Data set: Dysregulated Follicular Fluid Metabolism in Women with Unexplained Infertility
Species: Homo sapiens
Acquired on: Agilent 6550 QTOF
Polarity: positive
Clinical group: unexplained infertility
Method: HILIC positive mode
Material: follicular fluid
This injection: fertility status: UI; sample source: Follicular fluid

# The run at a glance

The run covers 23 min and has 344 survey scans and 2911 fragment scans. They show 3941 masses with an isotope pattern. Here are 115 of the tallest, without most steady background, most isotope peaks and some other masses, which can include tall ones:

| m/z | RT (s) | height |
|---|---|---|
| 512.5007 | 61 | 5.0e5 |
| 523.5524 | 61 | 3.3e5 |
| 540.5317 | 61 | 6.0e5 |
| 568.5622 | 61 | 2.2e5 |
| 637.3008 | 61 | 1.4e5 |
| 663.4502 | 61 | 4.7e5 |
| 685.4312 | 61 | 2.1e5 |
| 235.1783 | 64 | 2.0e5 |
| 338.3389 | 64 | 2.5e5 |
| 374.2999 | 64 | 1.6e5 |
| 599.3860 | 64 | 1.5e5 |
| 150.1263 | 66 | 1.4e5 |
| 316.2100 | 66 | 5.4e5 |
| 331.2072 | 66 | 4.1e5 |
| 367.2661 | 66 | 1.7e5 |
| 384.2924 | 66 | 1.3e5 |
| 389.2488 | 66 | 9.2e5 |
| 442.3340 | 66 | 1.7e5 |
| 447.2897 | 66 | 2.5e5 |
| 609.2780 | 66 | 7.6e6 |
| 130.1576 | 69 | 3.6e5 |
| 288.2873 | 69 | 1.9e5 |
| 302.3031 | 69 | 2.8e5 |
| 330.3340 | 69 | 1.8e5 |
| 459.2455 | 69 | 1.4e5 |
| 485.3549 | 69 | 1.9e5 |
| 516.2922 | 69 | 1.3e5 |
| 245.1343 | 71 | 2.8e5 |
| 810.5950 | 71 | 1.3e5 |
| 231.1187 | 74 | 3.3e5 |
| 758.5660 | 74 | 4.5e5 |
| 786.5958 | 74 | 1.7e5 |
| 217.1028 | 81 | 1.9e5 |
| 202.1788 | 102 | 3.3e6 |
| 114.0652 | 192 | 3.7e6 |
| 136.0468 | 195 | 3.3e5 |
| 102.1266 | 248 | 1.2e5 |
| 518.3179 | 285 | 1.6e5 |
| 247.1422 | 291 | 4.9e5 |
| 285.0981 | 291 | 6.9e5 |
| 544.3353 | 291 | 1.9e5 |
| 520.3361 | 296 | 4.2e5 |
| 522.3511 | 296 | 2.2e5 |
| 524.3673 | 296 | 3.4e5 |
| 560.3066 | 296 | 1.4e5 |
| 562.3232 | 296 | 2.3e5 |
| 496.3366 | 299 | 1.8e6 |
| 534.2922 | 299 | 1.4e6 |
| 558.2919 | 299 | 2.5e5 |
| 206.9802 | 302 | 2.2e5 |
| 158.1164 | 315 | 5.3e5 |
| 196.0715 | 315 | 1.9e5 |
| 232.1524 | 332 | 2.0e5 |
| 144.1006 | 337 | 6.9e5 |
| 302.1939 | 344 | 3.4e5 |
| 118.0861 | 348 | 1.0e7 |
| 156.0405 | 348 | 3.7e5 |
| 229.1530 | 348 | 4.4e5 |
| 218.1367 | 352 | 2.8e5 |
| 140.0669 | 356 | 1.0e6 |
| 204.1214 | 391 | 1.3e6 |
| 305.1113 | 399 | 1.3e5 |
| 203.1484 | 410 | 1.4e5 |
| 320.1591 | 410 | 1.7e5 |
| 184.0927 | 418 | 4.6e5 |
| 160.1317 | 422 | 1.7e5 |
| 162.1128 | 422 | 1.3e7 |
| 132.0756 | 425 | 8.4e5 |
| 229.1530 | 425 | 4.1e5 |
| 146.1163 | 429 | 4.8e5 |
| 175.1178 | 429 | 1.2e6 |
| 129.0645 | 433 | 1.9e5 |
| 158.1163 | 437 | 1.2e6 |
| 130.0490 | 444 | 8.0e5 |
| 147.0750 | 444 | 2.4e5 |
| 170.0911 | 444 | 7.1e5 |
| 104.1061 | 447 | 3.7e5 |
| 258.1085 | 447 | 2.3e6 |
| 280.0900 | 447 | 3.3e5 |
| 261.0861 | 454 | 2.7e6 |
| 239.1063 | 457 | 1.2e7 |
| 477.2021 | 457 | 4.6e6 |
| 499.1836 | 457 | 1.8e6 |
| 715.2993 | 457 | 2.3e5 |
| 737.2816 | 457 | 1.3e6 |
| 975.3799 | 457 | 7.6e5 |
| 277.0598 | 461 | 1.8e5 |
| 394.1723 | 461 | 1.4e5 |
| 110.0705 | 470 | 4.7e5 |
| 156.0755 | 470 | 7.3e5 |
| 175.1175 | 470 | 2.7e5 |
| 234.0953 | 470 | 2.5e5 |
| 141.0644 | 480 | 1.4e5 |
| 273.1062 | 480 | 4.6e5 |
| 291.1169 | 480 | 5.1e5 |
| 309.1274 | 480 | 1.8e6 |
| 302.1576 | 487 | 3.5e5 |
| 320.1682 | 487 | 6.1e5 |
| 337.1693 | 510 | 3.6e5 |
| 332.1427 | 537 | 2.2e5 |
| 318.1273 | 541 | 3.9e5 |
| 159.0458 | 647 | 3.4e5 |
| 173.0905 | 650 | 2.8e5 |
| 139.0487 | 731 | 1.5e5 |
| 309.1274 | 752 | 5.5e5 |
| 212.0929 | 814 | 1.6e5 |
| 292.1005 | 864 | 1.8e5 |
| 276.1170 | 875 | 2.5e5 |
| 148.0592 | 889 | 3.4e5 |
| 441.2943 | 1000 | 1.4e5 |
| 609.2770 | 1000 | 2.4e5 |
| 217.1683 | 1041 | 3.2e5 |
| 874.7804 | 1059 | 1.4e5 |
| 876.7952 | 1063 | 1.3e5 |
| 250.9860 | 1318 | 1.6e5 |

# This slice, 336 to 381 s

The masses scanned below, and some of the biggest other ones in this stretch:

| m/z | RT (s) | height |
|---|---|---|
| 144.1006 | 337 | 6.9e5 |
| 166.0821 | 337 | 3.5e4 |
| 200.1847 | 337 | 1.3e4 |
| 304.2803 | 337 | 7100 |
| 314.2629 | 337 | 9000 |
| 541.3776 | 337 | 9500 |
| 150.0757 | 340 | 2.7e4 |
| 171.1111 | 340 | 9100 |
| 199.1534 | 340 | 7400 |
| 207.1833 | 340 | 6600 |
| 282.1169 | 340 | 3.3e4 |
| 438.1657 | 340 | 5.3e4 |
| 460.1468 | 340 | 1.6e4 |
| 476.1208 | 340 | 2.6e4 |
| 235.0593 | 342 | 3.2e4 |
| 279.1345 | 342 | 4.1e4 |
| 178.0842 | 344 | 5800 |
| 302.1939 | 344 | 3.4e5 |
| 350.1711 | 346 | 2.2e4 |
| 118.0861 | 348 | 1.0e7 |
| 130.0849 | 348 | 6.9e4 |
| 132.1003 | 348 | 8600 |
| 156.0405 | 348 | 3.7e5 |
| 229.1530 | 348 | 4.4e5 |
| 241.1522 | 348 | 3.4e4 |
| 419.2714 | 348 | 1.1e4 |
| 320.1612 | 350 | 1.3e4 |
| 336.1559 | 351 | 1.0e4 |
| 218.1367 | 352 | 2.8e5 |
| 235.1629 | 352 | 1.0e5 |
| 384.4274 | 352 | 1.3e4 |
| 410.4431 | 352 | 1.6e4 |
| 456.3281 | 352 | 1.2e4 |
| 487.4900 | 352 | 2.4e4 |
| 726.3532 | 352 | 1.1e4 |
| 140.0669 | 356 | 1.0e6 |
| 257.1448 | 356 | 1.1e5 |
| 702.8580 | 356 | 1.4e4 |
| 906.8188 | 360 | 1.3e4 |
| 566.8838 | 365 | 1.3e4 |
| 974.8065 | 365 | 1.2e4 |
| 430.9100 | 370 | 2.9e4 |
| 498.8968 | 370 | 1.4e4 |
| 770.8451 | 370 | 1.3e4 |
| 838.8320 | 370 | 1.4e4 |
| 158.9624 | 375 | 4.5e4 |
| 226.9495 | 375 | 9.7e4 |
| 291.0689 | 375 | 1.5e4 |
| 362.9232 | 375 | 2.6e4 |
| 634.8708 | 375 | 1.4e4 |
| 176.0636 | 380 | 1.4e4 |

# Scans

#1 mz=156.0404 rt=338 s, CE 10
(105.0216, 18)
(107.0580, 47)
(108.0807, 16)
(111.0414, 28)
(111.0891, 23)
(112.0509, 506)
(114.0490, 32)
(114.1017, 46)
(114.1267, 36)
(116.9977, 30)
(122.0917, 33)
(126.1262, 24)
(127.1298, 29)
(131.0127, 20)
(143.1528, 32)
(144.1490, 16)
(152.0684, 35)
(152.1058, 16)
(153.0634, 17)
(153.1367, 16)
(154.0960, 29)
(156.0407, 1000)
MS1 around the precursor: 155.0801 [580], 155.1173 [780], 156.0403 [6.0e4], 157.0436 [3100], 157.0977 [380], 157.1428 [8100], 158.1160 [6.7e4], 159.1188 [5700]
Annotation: The ion is C3H11NO4P+. This scan alone may not settle the call. Estimated probability 0.93.

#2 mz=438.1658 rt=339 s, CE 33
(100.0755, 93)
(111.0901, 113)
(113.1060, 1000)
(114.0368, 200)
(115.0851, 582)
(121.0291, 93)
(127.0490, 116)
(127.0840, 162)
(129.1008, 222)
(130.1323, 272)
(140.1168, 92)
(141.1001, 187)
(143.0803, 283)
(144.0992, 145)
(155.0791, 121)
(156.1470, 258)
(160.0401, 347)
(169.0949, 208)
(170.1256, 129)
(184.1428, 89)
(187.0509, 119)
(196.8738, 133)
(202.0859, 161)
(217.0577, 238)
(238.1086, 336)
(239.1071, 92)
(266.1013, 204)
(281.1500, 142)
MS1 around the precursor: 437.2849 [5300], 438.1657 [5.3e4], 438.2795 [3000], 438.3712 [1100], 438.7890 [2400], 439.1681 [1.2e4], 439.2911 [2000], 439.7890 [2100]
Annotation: Small ions: 143.0803 C6H11N2O2+, 140.1168 C7H14N3+, 130.1323 C6H16N3+, 127.0490 C5H7N2O2+, 115.0851 C5H11N2O+, 113.1060 C6H13N2+, 111.0901 C6H11N2+, 100.0755 C5H10NO+. No formula scored well. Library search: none.

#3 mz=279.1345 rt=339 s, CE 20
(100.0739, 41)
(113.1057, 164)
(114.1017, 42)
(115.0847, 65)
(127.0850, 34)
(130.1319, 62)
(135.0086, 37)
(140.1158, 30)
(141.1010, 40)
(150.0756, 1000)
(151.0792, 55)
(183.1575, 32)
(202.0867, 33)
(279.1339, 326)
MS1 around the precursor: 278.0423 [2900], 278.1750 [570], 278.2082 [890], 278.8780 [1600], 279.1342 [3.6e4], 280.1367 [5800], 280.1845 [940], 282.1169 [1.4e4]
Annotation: Small ions: 113.1057 C6H13N2+. No formula scored well. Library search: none.

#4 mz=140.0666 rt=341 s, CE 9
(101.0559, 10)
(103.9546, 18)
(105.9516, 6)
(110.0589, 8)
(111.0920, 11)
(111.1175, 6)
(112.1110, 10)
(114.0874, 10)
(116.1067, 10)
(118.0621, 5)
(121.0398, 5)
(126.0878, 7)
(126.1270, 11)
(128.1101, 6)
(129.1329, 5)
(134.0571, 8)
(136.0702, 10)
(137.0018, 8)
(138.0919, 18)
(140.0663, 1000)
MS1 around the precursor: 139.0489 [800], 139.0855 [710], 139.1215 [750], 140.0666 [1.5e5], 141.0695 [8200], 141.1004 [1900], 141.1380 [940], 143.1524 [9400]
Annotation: Best ion formula, uncertain: C5H11NNaO2+. Another ion of the same compound would help confirm this.

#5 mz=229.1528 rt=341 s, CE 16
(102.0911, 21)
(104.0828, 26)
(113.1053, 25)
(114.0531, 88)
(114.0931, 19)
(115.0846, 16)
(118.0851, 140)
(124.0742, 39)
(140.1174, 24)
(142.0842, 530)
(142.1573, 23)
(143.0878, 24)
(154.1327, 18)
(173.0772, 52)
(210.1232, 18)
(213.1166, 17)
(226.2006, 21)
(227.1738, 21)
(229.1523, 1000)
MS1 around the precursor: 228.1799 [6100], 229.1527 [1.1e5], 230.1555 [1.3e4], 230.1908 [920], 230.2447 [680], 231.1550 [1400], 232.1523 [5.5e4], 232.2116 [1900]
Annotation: Best ion formula, uncertain: C11H21N2O3+. Estimated probability 0.83.
Fragment ions:
229.1523 precursor
142.1573 C9H20N+ (C2HNO3 lost)
142.0842 C7H12NO2+ (C4H9NO lost)
124.0742 C7H10NO+
118.0851 C5H12NO2+
114.0531 C5H8NO2+
102.0911 C5H12NO+

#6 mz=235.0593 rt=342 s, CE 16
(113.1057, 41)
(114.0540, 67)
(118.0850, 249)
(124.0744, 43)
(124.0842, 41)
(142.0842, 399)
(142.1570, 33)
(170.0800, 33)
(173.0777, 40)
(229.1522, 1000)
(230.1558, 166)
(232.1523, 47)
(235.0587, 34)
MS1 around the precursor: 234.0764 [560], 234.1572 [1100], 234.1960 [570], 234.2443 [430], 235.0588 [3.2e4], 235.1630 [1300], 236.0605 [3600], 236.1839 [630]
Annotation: Small ions: 118.0850 C5H12NO2+, 114.0540 C5H8NO2+. No formula scored well. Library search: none.

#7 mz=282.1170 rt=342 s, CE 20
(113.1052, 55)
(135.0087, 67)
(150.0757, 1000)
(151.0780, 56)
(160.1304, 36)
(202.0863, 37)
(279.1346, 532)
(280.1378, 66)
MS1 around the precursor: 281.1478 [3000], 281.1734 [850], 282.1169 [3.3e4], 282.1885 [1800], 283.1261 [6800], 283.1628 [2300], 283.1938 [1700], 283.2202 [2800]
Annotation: Best ion formula, uncertain: C11H16N5O4+. This spectrum alone may not be enough to confirm it. Estimated probability 0.79.
Fragment ions:
150.0757 C6H8N5+

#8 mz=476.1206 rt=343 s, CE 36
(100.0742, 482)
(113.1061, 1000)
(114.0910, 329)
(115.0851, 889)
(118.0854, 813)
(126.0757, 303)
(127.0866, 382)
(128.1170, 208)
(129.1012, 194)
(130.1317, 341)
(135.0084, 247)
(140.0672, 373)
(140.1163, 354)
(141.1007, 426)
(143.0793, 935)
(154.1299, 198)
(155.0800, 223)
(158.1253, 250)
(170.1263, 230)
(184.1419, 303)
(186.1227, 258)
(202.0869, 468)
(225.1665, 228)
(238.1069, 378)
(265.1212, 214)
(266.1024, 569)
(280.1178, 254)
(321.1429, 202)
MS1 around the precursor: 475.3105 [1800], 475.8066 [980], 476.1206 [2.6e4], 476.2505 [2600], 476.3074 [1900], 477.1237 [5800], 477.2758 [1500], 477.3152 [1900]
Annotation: Small ions: 140.1163 C7H14N3+, 128.1170 C6H14N3+, 118.0854 C5H12NO2+, 115.0851 C5H11N2O+, 114.0910 C6H12NO+, 113.1061 C6H13N2+. Formula candidates: C20H22N5O7S+, score 0.09. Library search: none.

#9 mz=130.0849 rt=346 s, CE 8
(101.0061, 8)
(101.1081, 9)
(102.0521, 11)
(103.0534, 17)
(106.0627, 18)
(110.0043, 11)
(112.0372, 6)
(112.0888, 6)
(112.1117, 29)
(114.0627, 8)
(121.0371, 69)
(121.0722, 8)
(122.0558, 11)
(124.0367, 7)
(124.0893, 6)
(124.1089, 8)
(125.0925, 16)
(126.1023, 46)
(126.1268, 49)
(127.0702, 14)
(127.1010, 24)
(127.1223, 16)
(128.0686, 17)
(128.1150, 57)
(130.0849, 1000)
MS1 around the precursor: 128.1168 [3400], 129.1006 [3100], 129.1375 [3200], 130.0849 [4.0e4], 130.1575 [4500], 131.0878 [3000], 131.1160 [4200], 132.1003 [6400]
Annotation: Best ion formula, uncertain: C6H12NO2+. This scan alone may not settle the call.

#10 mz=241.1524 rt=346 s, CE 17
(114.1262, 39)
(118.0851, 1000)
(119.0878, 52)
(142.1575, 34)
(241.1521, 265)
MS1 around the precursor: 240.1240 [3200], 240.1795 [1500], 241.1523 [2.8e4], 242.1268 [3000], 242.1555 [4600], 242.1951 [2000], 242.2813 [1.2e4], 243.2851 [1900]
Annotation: Small ions: 118.0851 C5H12NO2+. Formula candidates: C12H21N2O3+, score 0.73. If right, neutral C12H20N2O3, [M+H]+. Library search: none.

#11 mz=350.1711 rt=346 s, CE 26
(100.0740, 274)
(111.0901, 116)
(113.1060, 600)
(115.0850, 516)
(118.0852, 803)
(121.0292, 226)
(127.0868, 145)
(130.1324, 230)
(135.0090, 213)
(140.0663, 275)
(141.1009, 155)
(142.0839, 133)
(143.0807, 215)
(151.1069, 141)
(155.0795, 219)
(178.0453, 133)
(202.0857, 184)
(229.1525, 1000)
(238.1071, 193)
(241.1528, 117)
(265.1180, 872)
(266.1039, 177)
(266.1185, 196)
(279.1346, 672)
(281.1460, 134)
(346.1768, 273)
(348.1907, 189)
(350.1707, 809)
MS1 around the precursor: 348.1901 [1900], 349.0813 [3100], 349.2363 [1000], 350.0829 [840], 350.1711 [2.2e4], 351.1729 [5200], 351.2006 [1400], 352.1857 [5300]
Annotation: Small ions: 130.1324 C6H16N3+, 118.0852 C5H12NO2+, 115.0850 C5H11N2O+, 113.1060 C6H13N2+, 111.0901 C6H11N2+. Formula candidates: C14H28N3O5S+, score 0.24. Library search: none.

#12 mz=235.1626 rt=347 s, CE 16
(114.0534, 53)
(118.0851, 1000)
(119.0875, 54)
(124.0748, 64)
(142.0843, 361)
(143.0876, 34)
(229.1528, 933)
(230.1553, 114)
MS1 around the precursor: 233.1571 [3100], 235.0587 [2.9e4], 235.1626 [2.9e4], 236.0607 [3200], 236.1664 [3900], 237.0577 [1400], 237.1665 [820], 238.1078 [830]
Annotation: Elutes with scan 4, and together they fit one molecule, C5H11NO2, as [M+Na]+ there and [2M+H]+ here. Going by this scan only: Possibly a dimer of the ion at 118.0851. Small ions: 118.0851 C5H12NO2+. No formula scored well. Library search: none. The spectrum may be mixed.

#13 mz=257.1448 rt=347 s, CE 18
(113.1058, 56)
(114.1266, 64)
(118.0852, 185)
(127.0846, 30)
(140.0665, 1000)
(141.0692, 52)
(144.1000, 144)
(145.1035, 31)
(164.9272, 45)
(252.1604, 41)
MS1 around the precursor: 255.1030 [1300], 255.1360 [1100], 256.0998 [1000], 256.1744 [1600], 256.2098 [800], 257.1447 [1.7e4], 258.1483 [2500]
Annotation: Appears at about the same time as scan 4, and together they fit one molecule, C5H11NO2, as [M+Na]+ there and [2M+Na]+ here. So this ion is probably C10H22N2NaO4+.
Fragment ions:
144.1000 C7H14NO2+
140.0665 C5H11NNaO2+
118.0852 C5H12NO2+
114.1266 C7H16N+
113.1058 C6H13N2+

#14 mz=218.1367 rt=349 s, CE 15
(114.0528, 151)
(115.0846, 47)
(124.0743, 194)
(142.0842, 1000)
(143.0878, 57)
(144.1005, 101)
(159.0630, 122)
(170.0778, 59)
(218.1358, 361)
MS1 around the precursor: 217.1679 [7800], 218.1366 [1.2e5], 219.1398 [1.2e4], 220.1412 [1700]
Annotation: Best ion formula, uncertain: C10H20NO4+. This scan alone may not settle the call. Estimated probability 0.85.
Fragment ions:
218.1358 precursor
159.0630 C7H11O4+ (C3H9N lost)
144.1005 C7H14NO2+ (C3H6O2 lost)
142.0842 C7H12NO2+ (C3H8O2 lost)
124.0743 C7H10NO+

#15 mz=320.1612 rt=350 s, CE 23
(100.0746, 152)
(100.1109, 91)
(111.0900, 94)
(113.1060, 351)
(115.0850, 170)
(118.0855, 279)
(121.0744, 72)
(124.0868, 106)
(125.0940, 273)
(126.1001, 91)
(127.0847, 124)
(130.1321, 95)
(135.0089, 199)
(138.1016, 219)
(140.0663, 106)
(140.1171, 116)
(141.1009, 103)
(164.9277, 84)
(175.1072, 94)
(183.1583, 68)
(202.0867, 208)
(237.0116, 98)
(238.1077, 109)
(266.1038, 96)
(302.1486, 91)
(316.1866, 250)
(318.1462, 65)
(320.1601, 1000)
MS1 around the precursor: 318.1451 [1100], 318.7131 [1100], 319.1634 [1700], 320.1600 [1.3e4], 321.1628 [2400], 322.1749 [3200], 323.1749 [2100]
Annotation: Small ions: 130.1321 C6H16N3+, 121.0744 C7H9N2+, 118.0855 C5H12NO2+, 115.0850 C5H11N2O+, 113.1060 C6H13N2+, 111.0900 C6H11N2+, 100.1109 C6H14N+. Formula candidates: C13H26N3O4S+, score 0.19. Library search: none.

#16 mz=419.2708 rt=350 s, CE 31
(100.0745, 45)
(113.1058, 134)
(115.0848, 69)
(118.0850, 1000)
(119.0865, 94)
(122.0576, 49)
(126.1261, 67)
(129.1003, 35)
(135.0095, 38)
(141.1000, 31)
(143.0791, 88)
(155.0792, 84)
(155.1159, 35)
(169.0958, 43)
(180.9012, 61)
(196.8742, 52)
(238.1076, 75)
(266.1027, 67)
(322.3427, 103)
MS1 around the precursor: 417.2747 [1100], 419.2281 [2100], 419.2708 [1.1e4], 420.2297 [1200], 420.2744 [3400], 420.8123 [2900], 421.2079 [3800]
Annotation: Small ions: 126.1261 C8H16N+, 118.0850 C5H12NO2+, 115.0848 C5H11N2O+, 113.1058 C6H13N2+. No formula scored well. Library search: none.

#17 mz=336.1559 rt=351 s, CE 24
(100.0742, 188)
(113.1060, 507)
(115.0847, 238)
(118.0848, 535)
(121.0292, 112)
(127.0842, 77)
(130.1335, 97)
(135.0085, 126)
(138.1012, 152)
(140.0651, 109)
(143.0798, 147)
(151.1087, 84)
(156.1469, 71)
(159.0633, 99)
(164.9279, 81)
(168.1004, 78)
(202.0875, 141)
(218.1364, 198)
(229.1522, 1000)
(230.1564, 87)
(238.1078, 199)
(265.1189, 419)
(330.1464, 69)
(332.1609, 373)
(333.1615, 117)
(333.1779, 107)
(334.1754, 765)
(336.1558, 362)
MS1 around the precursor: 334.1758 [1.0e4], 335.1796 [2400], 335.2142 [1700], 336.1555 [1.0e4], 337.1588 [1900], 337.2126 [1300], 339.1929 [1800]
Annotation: Best ion formula, uncertain: C19H23NNaO3+. Another ion of the same compound would help confirm this. Some main peaks are unassigned, so the spectrum may be mixed.

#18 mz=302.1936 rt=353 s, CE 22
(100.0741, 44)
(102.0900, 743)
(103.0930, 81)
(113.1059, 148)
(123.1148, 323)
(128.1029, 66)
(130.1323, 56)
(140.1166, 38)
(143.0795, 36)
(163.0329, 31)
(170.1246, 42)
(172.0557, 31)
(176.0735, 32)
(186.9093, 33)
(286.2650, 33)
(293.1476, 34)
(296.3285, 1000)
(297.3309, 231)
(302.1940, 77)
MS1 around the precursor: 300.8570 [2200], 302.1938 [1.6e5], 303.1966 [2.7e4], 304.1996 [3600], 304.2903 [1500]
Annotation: Best ion formula, uncertain: C15H28NO5+. Some main peaks are unassigned, so the spectrum may be mixed.

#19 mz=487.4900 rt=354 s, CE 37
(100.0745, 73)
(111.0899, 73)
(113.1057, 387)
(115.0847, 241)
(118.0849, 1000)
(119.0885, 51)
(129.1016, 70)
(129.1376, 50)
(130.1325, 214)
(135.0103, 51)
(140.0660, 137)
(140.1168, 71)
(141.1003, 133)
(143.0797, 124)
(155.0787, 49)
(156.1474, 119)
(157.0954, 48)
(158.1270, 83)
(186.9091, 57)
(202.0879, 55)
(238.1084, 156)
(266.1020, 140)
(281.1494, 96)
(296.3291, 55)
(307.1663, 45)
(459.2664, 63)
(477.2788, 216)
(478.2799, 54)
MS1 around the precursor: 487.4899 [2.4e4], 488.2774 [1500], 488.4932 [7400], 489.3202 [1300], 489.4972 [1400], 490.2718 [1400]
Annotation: Small ions: 158.1270 C7H16N3O+, 156.1474 C8H18N3+, 143.0797 C6H11N2O2+, 140.1168 C7H14N3+, 130.1325 C6H16N3+, 129.1376 C7H17N2+, 129.1016 C6H13N2O+, 118.0849 C5H12NO2+, 115.0847 C5H11N2O+, 113.1057 C6H13N2+, 111.0899 C6H11N2+. No formula scored well. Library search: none.

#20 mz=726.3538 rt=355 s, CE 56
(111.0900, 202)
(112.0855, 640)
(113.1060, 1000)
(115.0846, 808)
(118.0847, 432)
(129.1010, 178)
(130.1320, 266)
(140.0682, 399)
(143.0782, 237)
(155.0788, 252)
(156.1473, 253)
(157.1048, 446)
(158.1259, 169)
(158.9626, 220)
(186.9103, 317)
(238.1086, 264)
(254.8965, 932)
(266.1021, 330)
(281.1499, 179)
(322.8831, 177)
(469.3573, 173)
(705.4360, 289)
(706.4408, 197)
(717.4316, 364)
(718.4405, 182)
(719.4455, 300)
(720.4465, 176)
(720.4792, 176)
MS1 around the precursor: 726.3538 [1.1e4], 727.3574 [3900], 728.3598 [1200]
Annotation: Small ions: 156.1473 C8H18N3+, 130.1320 C6H16N3+, 118.0847 C5H12NO2+, 113.1060 C6H13N2+, 112.0855 C5H10N3+, 111.0900 C6H11N2+. No formula scored well. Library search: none.

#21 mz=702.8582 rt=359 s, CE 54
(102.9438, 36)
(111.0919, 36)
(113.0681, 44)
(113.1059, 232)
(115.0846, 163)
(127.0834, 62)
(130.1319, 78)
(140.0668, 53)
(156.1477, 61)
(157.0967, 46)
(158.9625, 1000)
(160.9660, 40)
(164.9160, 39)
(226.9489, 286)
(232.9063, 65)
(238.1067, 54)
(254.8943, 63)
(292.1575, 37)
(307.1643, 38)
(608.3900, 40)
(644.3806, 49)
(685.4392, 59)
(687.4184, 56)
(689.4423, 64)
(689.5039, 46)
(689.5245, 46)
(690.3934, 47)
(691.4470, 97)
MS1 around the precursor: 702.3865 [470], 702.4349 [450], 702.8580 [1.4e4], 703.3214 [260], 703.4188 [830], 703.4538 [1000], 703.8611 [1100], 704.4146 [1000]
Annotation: Small ions: 156.1477 C8H18N3+, 130.1319 C6H16N3+, 113.1059 C6H13N2+. No formula scored well. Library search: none.

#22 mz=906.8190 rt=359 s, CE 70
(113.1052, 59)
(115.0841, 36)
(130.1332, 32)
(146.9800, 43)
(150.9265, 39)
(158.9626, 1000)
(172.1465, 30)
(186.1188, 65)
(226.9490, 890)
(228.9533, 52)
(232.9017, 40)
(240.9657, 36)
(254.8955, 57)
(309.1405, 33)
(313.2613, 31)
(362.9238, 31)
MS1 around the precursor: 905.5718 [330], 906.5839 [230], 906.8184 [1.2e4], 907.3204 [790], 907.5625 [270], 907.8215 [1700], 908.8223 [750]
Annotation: Probably not a sample metabolite as such: salt cluster ion, C13H13O26Na14+. This scan alone may not settle the call. Estimated probability 0.76.

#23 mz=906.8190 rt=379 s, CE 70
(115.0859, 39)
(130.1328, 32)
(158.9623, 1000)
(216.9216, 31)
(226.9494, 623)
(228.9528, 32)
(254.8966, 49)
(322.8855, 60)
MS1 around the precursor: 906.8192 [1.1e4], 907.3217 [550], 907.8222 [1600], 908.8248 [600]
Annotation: Probably not a sample metabolite as such: salt cluster ion, C13H9O22F6Na12+. Estimated probability 0.76.

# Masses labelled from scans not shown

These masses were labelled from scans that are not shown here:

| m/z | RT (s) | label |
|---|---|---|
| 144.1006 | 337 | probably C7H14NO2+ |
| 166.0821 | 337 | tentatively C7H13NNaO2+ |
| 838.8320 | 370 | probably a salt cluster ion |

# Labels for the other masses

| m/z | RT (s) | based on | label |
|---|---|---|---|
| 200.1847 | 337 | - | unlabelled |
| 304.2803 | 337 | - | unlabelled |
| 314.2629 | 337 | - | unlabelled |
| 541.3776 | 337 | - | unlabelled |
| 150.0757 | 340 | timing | probably an in-source fragment of the molecule that gives 282.1169 (tentatively C11H16N5O4+) |
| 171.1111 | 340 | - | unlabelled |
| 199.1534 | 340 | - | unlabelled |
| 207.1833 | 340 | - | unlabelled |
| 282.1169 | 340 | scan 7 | tentatively C11H16N5O4+ |
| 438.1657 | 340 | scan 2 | unlabelled |
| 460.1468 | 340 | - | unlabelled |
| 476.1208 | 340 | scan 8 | unlabelled |
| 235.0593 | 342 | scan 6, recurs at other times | unlabelled (perhaps background, or a peak's tail) |
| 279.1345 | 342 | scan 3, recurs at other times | unlabelled (perhaps background, or a peak's tail) |
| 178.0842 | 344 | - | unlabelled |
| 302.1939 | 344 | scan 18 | tentatively C15H28NO5+ (the spectrum may be mixed) |
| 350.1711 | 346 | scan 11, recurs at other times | unlabelled (perhaps background, or a peak's tail) |
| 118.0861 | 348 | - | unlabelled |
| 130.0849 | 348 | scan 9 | tentatively C6H12NO2+ |
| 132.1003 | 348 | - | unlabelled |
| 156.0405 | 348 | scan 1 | probably C3H11NO4P+ |
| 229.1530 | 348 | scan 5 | tentatively C11H21N2O3+ |
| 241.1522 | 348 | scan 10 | unlabelled |
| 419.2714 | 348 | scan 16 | unlabelled |
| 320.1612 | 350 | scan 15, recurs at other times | unlabelled (perhaps background, or a peak's tail) |
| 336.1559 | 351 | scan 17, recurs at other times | tentatively C19H23NNaO3+ (the spectrum may be mixed) (perhaps background, or a peak's tail) |
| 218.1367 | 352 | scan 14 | tentatively C10H20NO4+ |
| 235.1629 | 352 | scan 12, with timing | probably [2M+H]+ of the molecule that gives 140.0669 (tentatively C5H11NO2) |
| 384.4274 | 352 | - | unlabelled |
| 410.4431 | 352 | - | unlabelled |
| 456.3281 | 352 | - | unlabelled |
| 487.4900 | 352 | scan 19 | unlabelled |
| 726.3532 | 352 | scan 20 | unlabelled |
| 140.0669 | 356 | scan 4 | tentatively C5H11NNaO2+, which with 235.1629 and 257.1448 fits [M+Na]+ of C5H11NO2 |
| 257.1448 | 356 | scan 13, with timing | probably [2M+Na]+ of the molecule that gives 140.0669 (tentatively C5H11NO2) |
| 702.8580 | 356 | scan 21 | unlabelled |
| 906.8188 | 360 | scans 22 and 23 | probably a salt cluster ion |
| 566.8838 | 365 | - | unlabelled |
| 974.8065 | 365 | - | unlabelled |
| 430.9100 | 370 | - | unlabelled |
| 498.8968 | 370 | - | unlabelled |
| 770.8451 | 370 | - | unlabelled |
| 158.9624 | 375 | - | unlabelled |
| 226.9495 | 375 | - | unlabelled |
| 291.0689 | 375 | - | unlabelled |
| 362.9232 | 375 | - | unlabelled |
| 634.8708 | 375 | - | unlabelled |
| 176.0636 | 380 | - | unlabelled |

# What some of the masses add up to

- At 356 s, 3 masses probably come from one molecule, C5H11NO2: 140.0669 [M+Na]+, 235.1629 [2M+H]+ and 257.1448 [2M+Na]+.